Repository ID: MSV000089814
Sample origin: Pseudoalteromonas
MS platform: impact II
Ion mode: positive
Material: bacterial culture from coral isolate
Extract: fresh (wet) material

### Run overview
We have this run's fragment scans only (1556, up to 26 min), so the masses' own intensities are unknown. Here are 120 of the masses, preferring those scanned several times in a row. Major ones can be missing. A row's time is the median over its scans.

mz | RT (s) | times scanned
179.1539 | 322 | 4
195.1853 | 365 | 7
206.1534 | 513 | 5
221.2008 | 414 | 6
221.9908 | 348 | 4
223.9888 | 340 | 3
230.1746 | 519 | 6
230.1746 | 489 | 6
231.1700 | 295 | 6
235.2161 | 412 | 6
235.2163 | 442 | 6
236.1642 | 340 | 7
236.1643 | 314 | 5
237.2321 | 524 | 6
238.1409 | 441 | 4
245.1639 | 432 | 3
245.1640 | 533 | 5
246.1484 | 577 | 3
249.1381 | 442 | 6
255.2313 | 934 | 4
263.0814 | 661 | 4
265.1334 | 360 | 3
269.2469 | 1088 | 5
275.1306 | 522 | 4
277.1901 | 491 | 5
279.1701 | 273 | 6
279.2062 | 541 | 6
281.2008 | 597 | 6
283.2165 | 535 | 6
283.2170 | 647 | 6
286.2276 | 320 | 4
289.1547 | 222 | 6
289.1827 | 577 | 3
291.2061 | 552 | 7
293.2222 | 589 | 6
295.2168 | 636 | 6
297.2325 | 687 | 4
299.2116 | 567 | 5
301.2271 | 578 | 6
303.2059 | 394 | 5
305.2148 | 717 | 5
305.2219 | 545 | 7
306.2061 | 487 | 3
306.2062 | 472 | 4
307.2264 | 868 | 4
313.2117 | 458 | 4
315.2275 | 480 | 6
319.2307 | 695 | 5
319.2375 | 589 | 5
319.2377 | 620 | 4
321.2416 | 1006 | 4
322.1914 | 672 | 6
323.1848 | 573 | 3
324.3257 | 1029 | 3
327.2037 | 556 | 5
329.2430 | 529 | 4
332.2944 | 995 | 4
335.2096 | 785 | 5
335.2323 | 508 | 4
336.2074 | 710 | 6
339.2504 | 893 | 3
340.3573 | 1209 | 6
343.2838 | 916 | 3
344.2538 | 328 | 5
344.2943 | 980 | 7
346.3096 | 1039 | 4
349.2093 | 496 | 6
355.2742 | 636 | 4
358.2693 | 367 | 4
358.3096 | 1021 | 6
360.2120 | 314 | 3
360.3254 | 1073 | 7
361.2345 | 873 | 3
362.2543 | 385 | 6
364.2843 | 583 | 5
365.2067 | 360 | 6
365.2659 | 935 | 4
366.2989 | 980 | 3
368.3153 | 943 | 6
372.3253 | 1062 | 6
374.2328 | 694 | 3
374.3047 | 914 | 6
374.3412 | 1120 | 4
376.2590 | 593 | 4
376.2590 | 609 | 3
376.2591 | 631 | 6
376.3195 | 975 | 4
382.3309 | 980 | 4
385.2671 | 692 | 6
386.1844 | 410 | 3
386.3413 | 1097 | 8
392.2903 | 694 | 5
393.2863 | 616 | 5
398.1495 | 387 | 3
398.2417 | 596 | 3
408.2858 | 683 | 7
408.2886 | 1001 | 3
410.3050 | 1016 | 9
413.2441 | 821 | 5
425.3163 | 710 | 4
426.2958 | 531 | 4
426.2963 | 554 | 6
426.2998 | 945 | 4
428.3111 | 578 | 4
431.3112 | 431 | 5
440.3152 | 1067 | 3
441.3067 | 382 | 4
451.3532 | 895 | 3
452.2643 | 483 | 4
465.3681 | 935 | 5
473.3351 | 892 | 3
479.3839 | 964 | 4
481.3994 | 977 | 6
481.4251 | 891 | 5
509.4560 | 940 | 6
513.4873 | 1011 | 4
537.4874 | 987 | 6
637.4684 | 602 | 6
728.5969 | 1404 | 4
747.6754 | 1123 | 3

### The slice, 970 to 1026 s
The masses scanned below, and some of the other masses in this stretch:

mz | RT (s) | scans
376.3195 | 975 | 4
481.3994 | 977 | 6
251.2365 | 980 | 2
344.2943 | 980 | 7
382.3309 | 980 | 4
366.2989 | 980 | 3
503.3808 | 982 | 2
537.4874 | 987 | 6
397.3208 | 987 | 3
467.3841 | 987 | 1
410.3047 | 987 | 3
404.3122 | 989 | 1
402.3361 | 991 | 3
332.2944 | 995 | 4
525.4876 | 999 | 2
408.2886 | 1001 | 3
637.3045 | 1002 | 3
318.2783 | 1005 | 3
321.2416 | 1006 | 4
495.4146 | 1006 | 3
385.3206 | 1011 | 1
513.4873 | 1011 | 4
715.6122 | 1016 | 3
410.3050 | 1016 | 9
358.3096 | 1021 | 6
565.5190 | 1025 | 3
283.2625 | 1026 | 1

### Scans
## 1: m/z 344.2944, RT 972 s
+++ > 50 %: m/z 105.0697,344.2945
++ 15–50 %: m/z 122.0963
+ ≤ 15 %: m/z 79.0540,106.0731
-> The ion is C23H38NO+. Confidence 0.99.
Peak formulas, by exact mass: m/z 79.0540 C6H7+ | m/z 105.0697 C8H9+ | m/z 122.0963 C8H12N+ | m/z 344.2945 precursor

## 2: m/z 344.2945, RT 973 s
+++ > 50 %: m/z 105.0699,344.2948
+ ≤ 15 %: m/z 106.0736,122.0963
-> The ion is C23H38NO+. Confidence 0.99.
Peak formulas, by exact mass: m/z 105.0699 C8H9+ | m/z 122.0963 C8H12N+ | m/z 344.2948 precursor

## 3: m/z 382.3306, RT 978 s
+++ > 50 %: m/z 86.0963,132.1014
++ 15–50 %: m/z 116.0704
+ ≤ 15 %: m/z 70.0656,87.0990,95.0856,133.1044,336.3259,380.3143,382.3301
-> Likely formula C23H43NO3 ([M+H]+, ion C23H44NO3+). Confidence 0.97. Class: Carboxylic acids and derivatives.
Peak formulas, by exact mass: m/z 70.0656 C4H8N+ | m/z 86.0963 C5H12N+ | m/z 95.0856 C7H11+ | m/z 116.0704 C5H10NO2+ | m/z 132.1014 C6H14NO2+ | m/z 336.3259 C22H42NO+ | m/z 382.3301 precursor

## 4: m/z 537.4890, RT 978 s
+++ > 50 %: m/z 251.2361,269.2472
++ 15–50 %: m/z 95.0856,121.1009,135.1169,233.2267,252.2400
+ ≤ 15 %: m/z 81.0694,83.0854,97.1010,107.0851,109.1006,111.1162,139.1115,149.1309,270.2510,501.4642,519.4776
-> The ion is C34H65O4+. Confidence 1.00. Class: Fatty Acyls.
Peak formulas, by exact mass: m/z 81.0694 C6H9+ | m/z 83.0854 C6H11+ | m/z 95.0856 C7H11+ | m/z 97.1010 C7H13+ | m/z 107.0851 C8H11+ | m/z 109.1006 C8H13+ | m/z 111.1162 C8H15+ | m/z 121.1009 C9H13+ | m/z 135.1169 C10H15+ | m/z 139.1115 C9H15O+ | m/z 233.2267 C17H29+ | m/z 251.2361 C17H31O+ | m/z 269.2472 C17H33O2+ | m/z 501.4642 C34H61O2+ | m/z 519.4776 C34H63O3+

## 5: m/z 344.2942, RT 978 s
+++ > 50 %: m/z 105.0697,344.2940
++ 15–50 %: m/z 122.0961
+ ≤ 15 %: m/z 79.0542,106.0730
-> The ion is C23H38NO+. Confidence 0.99.
Peak formulas, by exact mass: m/z 79.0542 C6H7+ | m/z 105.0697 C8H9+ | m/z 122.0961 C8H12N+ | m/z 344.2940 precursor

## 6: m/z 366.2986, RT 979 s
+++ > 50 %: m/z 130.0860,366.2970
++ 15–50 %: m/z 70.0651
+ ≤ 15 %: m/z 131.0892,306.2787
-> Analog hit: 3-hydroxyhexadecanoyl proline | CCCCCCCCCCCCCC(O)CC(=O)N1CCCC1C(=O)O | [M+H-H2O]+ | delta +14.0157 | +CH2. 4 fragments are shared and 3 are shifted. That gives C22H40NO3+. Reads as one more CH2 (methylated form or homolog). The scaffold is a hypothesis.
Peak formulas, by exact mass: m/z 70.0651 C4H8N+ | m/z 130.0860 C6H12NO2+ | m/z 306.2787 C20H36NO+ | m/z 366.2970 precursor

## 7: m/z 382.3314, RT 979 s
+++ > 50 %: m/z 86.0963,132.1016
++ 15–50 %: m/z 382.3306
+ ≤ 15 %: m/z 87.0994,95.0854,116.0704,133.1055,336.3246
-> Likely formula C23H43NO3 ([M+H]+, ion C23H44NO3+). Confidence 0.97. Class: Carboxylic acids and derivatives.
Peak formulas, by exact mass: m/z 86.0963 C5H12N+ | m/z 95.0854 C7H11+ | m/z 116.0704 C5H10NO2+ | m/z 132.1016 C6H14NO2+ | m/z 336.3246 C22H42NO+ | m/z 382.3306 precursor

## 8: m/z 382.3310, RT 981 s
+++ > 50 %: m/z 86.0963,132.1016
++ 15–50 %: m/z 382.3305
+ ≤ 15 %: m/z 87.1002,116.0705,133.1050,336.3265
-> Likely formula C23H43NO3 ([M+H]+, ion C23H44NO3+). Confidence 0.97.
Peak formulas, by exact mass: m/z 86.0963 C5H12N+ | m/z 116.0705 C5H10NO2+ | m/z 132.1016 C6H14NO2+ | m/z 336.3265 C22H42NO+ | m/z 382.3305 precursor

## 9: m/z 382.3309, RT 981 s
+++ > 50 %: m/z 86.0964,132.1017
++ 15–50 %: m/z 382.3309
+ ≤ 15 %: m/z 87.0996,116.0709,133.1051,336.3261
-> Likely formula C23H43NO3 ([M+H]+, ion C23H44NO3+). Confidence 0.97. Class: Carboxylic acids and derivatives.
Peak formulas, by exact mass: m/z 86.0964 C5H12N+ | m/z 116.0709 C5H10NO2+ | m/z 132.1017 C6H14NO2+ | m/z 336.3261 C22H42NO+ | m/z 382.3309 precursor

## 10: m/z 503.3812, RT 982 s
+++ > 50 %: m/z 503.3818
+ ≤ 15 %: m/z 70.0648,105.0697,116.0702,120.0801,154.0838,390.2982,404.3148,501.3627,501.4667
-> The ion is C28H52N2NaO4+. A better scan would help confirm this. Confidence 0.92.
Peak formulas, by exact mass: m/z 70.0648 C4H8N+ | m/z 105.0697 C8H9+ | m/z 116.0702 C5H10NO2+ | m/z 120.0801 C8H10N+ | m/z 154.0838 C6H13NNaO2+ | m/z 503.3818 precursor

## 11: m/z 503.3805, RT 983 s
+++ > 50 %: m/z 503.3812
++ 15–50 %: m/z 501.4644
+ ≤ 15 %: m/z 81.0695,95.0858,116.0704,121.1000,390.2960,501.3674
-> Tentative composition C28H52N2NaO4+.

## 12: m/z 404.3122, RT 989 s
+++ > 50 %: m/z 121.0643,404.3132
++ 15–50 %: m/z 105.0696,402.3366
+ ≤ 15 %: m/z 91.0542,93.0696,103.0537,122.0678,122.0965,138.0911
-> Likely formula C23H43NO3 ([M+Na]+, ion C23H43NNaO3+). This ion alone may not settle the call. Confidence 0.77.
Peak formulas, by exact mass: m/z 91.0542 C7H7+ | m/z 93.0696 C7H9+ | m/z 103.0537 C8H7+ | m/z 105.0696 C8H9+ | m/z 121.0643 C8H9O+ | m/z 122.0965 C8H12N+ | m/z 138.0911 C8H12NO+ | m/z 404.3132 precursor

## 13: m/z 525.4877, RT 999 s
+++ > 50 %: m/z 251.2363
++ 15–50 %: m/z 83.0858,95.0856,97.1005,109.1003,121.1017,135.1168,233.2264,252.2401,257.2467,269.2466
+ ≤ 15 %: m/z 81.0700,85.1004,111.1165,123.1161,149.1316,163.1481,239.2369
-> The ion is C33H65O4+. Confidence 0.96.
Peak formulas, by exact mass: m/z 81.0700 C6H9+ | m/z 83.0858 C6H11+ | m/z 85.1004 C6H13+ | m/z 95.0856 C7H11+ | m/z 97.1005 C7H13+ | m/z 109.1003 C8H13+ | m/z 111.1165 C8H15+ | m/z 121.1017 C9H13+ | m/z 123.1161 C9H15+ | m/z 135.1168 C10H15+ | m/z 149.1316 C11H17+ | m/z 163.1481 C12H19+ | m/z 233.2264 C17H29+ | m/z 239.2369 C16H31O+ | m/z 251.2363 C17H31O+ | m/z 257.2467 C16H33O2+ | m/z 269.2466 C17H33O2+

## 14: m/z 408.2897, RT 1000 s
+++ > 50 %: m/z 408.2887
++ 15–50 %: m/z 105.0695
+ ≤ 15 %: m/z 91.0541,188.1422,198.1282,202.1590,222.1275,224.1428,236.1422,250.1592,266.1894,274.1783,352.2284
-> Likely formula C27H37NO2 ([M+H]+, ion C27H38NO2+). Confidence 0.88.
Peak formulas, by exact mass: m/z 91.0541 C7H7+ | m/z 105.0695 C8H9+ | m/z 188.1422 C13H18N+ | m/z 198.1282 C14H16N+ | m/z 202.1590 C14H20N+ | m/z 222.1275 C16H16N+ | m/z 224.1428 C16H18N+ | m/z 236.1422 C17H18N+ | m/z 250.1592 C18H20N+ | m/z 266.1894 C19H24N+ | m/z 408.2887 precursor

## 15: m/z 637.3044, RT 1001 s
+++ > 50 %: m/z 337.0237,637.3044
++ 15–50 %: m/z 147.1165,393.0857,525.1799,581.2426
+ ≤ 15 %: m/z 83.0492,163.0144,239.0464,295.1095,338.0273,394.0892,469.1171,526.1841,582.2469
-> Tentative composition C33H51O8P2+. Confidence 0.58.
Peak formulas, by exact mass: m/z 83.0492 C5H7O+ | m/z 147.1165 C11H15+ | m/z 163.0144 C5H8O4P+ | m/z 239.0464 C11H12O4P+ | m/z 295.1095 C15H20O4P+ | m/z 337.0237 C11H15O8P2+ | m/z 393.0857 C15H23O8P2+ | m/z 469.1171 C21H27O8P2+ | m/z 525.1799 C25H35O8P2+ | m/z 581.2426 C29H43O8P2+ | m/z 637.3044 precursor
Candidates for C33H50O8P2 [M+H]+, with the chance of each: CC(C)(C)c1ccc(OP2(=O)OCC3(CO2)COP(=O)(Oc2ccc(C(C)(C)C)cc2C(C)(C)C)OC3)c(C(C)(C)C)c1 (0.47) | not listed (0.53)

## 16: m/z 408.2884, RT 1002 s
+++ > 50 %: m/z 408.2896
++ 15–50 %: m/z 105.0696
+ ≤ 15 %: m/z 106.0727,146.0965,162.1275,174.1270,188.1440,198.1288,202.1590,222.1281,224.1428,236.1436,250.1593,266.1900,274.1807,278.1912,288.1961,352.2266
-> Likely formula C27H37NO2 ([M+H]+, ion C27H38NO2+). Confidence 0.87.
Peak formulas, by exact mass: m/z 105.0696 C8H9+ | m/z 146.0965 C10H12N+ | m/z 162.1275 C11H16N+ | m/z 174.1270 C12H16N+ | m/z 188.1440 C13H18N+ | m/z 202.1590 C14H20N+ | m/z 222.1281 C16H16N+ | m/z 224.1428 C16H18N+ | m/z 236.1436 C17H18N+ | m/z 250.1593 C18H20N+ | m/z 266.1900 C19H24N+ | m/z 274.1807 C17H24NO2+ | m/z 278.1912 C20H24N+ | m/z 288.1961 C18H26NO2+ | m/z 352.2266 C23H30NO2+ | m/z 408.2896 precursor

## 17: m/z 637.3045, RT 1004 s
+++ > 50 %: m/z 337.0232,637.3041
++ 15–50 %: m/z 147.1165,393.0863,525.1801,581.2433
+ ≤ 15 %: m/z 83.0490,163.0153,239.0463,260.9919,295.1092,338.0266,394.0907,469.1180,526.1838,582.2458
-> Tentative composition C33H51O8P2+. Confidence 0.58.
Peak formulas, by exact mass: m/z 83.0490 C5H7O+ | m/z 147.1165 C11H15+ | m/z 163.0153 C5H8O4P+ | m/z 239.0463 C11H12O4P+ | m/z 260.9919 C5H11O8P2+ | m/z 295.1092 C15H20O4P+ | m/z 337.0232 C11H15O8P2+ | m/z 393.0863 C15H23O8P2+ | m/z 469.1180 C21H27O8P2+ | m/z 525.1801 C25H35O8P2+ | m/z 581.2433 C29H43O8P2+ | m/z 637.3041 precursor
Candidates for C33H50O8P2 [M+H]+, with the chance of each: CC(C)(C)c1ccc(OP2(=O)OCC3(CO2)COP(=O)(Oc2ccc(C(C)(C)C)cc2C(C)(C)C)OC3)c(C(C)(C)C)c1 (0.47) | not listed (0.53)

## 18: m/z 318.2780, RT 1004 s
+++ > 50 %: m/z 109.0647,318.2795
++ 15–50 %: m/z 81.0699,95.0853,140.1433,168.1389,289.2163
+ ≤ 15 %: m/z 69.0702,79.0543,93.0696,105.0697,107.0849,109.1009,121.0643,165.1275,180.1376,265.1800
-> Tentative composition C21H36NO+. Confidence 0.59.
Peak formulas, by exact mass: m/z 69.0702 C5H9+ | m/z 79.0543 C6H7+ | m/z 81.0699 C6H9+ | m/z 93.0696 C7H9+ | m/z 95.0853 C7H11+ | m/z 105.0697 C8H9+ | m/z 107.0849 C8H11+ | m/z 109.0647 C7H9O+ | m/z 109.1009 C8H13+ | m/z 121.0643 C8H9O+ | m/z 140.1433 C9H18N+ | m/z 165.1275 C11H17O+ | m/z 168.1389 C10H18NO+ | m/z 180.1376 C11H18NO+ | m/z 318.2795 precursor

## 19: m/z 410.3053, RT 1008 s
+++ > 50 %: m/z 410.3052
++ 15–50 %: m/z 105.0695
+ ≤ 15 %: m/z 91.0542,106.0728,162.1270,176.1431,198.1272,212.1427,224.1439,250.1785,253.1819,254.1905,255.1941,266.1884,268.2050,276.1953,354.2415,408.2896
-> Likely formula C27H39NO2 ([M+H]+, ion C27H40NO2+). Confidence 0.72.
Peak formulas, by exact mass: m/z 91.0542 C7H7+ | m/z 105.0695 C8H9+ | m/z 162.1270 C11H16N+ | m/z 176.1431 C12H18N+ | m/z 198.1272 C14H16N+ | m/z 212.1427 C15H18N+ | m/z 224.1439 C16H18N+ | m/z 254.1905 C18H24N+ | m/z 268.2050 C19H26N+ | m/z 276.1953 C17H26NO2+ | m/z 354.2415 C23H32NO2+ | m/z 410.3052 precursor

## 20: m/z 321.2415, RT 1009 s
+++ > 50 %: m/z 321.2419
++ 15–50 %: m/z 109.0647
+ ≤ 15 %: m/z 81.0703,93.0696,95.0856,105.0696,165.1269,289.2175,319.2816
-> Likely formula C20H32O3 ([M+H]+, ion C20H33O3+). Confidence 0.81.
Peak formulas, by exact mass: m/z 81.0703 C6H9+ | m/z 93.0696 C7H9+ | m/z 95.0856 C7H11+ | m/z 105.0696 C8H9+ | m/z 109.0647 C7H9O+ | m/z 165.1269 C11H17O+ | m/z 321.2419 precursor

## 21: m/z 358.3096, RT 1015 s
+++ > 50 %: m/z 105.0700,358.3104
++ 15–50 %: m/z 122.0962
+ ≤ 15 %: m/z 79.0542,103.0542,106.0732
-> The ion is C24H40NO+. May be an in-source fragment. Confidence 1.00.
Peak formulas, by exact mass: m/z 79.0542 C6H7+ | m/z 103.0542 C8H7+ | m/z 105.0700 C8H9+ | m/z 122.0962 C8H12N+ | m/z 358.3104 precursor

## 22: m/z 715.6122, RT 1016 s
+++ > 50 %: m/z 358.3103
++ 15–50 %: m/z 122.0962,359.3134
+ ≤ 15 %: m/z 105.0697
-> The ion is C48H79N2O2+. Confidence 0.99.
Peak formulas, by exact mass: m/z 105.0697 C8H9+ | m/z 122.0962 C8H12N+ | m/z 358.3103 C24H40NO+

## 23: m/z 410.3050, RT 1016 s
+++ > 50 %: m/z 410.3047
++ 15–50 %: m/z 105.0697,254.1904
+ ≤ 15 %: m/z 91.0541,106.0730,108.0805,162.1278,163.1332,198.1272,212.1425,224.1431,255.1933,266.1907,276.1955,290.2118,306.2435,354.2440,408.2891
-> Likely formula C27H39NO2 ([M+H]+, ion C27H40NO2+). Confidence 0.71.
Peak formulas, by exact mass: m/z 91.0541 C7H7+ | m/z 105.0697 C8H9+ | m/z 108.0805 C7H10N+ | m/z 162.1278 C11H16N+ | m/z 198.1272 C14H16N+ | m/z 212.1425 C15H18N+ | m/z 224.1431 C16H18N+ | m/z 254.1904 C18H24N+ | m/z 266.1907 C19H24N+ | m/z 276.1955 C17H26NO2+ | m/z 290.2118 C18H28NO2+ | m/z 306.2435 C19H32NO2+ | m/z 354.2440 C23H32NO2+ | m/z 410.3047 precursor

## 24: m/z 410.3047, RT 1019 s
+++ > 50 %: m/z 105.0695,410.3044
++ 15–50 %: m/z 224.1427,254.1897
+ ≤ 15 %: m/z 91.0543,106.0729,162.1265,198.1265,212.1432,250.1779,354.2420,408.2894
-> Likely formula C27H39NO2 ([M+H]+, ion C27H40NO2+). Confidence 0.72.
Peak formulas, by exact mass: m/z 91.0543 C7H7+ | m/z 105.0695 C8H9+ | m/z 162.1265 C11H16N+ | m/z 198.1265 C14H16N+ | m/z 212.1432 C15H18N+ | m/z 224.1427 C16H18N+ | m/z 254.1897 C18H24N+ | m/z 354.2420 C23H32NO2+ | m/z 410.3044 precursor

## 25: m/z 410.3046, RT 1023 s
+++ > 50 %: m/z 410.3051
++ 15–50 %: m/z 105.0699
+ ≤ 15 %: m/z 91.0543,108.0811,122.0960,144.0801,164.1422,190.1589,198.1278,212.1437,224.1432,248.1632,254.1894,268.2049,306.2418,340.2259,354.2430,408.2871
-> Tentative composition C27H40NO2+. Confidence 0.82.
Peak formulas, by exact mass: m/z 91.0543 C7H7+ | m/z 105.0699 C8H9+ | m/z 108.0811 C7H10N+ | m/z 122.0960 C8H12N+ | m/z 144.0801 C10H10N+ | m/z 164.1422 C11H18N+ | m/z 190.1589 C13H20N+ | m/z 198.1278 C14H16N+ | m/z 212.1437 C15H18N+ | m/z 224.1432 C16H18N+ | m/z 248.1632 C15H22NO2+ | m/z 254.1894 C18H24N+ | m/z 268.2049 C19H26N+ | m/z 306.2418 C19H32NO2+ | m/z 340.2259 C22H30NO2+ | m/z 354.2430 C23H32NO2+ | m/z 410.3051 precursor

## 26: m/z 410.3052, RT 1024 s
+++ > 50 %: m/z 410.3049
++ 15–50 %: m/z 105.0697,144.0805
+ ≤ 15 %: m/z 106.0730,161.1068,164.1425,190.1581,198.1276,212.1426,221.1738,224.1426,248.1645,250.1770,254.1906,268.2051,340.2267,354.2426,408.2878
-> Tentative composition C27H40NO2+. Confidence 0.82.
Peak formulas, by exact mass: m/z 105.0697 C8H9+ | m/z 144.0805 C10H10N+ | m/z 164.1425 C11H18N+ | m/z 190.1581 C13H20N+ | m/z 198.1276 C14H16N+ | m/z 212.1426 C15H18N+ | m/z 224.1426 C16H18N+ | m/z 248.1645 C15H22NO2+ | m/z 254.1906 C18H24N+ | m/z 268.2051 C19H26N+ | m/z 340.2267 C22H30NO2+ | m/z 354.2426 C23H32NO2+ | m/z 410.3049 precursor

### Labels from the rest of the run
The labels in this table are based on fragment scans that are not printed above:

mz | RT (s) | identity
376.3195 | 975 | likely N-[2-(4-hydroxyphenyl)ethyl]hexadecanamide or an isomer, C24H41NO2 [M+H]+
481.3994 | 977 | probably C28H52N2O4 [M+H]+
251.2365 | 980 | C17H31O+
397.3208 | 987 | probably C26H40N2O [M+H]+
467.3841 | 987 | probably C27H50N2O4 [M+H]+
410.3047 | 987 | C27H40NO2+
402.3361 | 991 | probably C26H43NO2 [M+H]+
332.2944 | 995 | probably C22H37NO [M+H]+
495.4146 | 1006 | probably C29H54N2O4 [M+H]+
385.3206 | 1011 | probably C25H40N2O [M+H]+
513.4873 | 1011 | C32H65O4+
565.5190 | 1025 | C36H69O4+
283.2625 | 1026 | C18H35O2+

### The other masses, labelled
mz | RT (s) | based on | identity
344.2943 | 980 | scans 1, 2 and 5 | C23H38NO+
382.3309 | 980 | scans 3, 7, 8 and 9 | probably C23H43NO3 [M+H]+
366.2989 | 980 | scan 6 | C22H40NO3+
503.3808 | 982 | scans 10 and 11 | probably C28H52N2NaO4+
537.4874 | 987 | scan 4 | C34H65O4+
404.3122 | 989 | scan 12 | probably C23H43NO3 [M+Na]+
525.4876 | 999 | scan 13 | C33H65O4+
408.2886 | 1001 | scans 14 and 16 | probably C27H37NO2 [M+H]+
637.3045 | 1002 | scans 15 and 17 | tentatively C33H51O8P2+
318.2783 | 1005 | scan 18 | tentatively C21H36NO+
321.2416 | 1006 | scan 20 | probably C20H32O3 [M+H]+
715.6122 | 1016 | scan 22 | C48H79N2O2+
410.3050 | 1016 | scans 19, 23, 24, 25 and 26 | probably C27H39NO2 [M+H]+
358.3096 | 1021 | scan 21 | C24H40NO+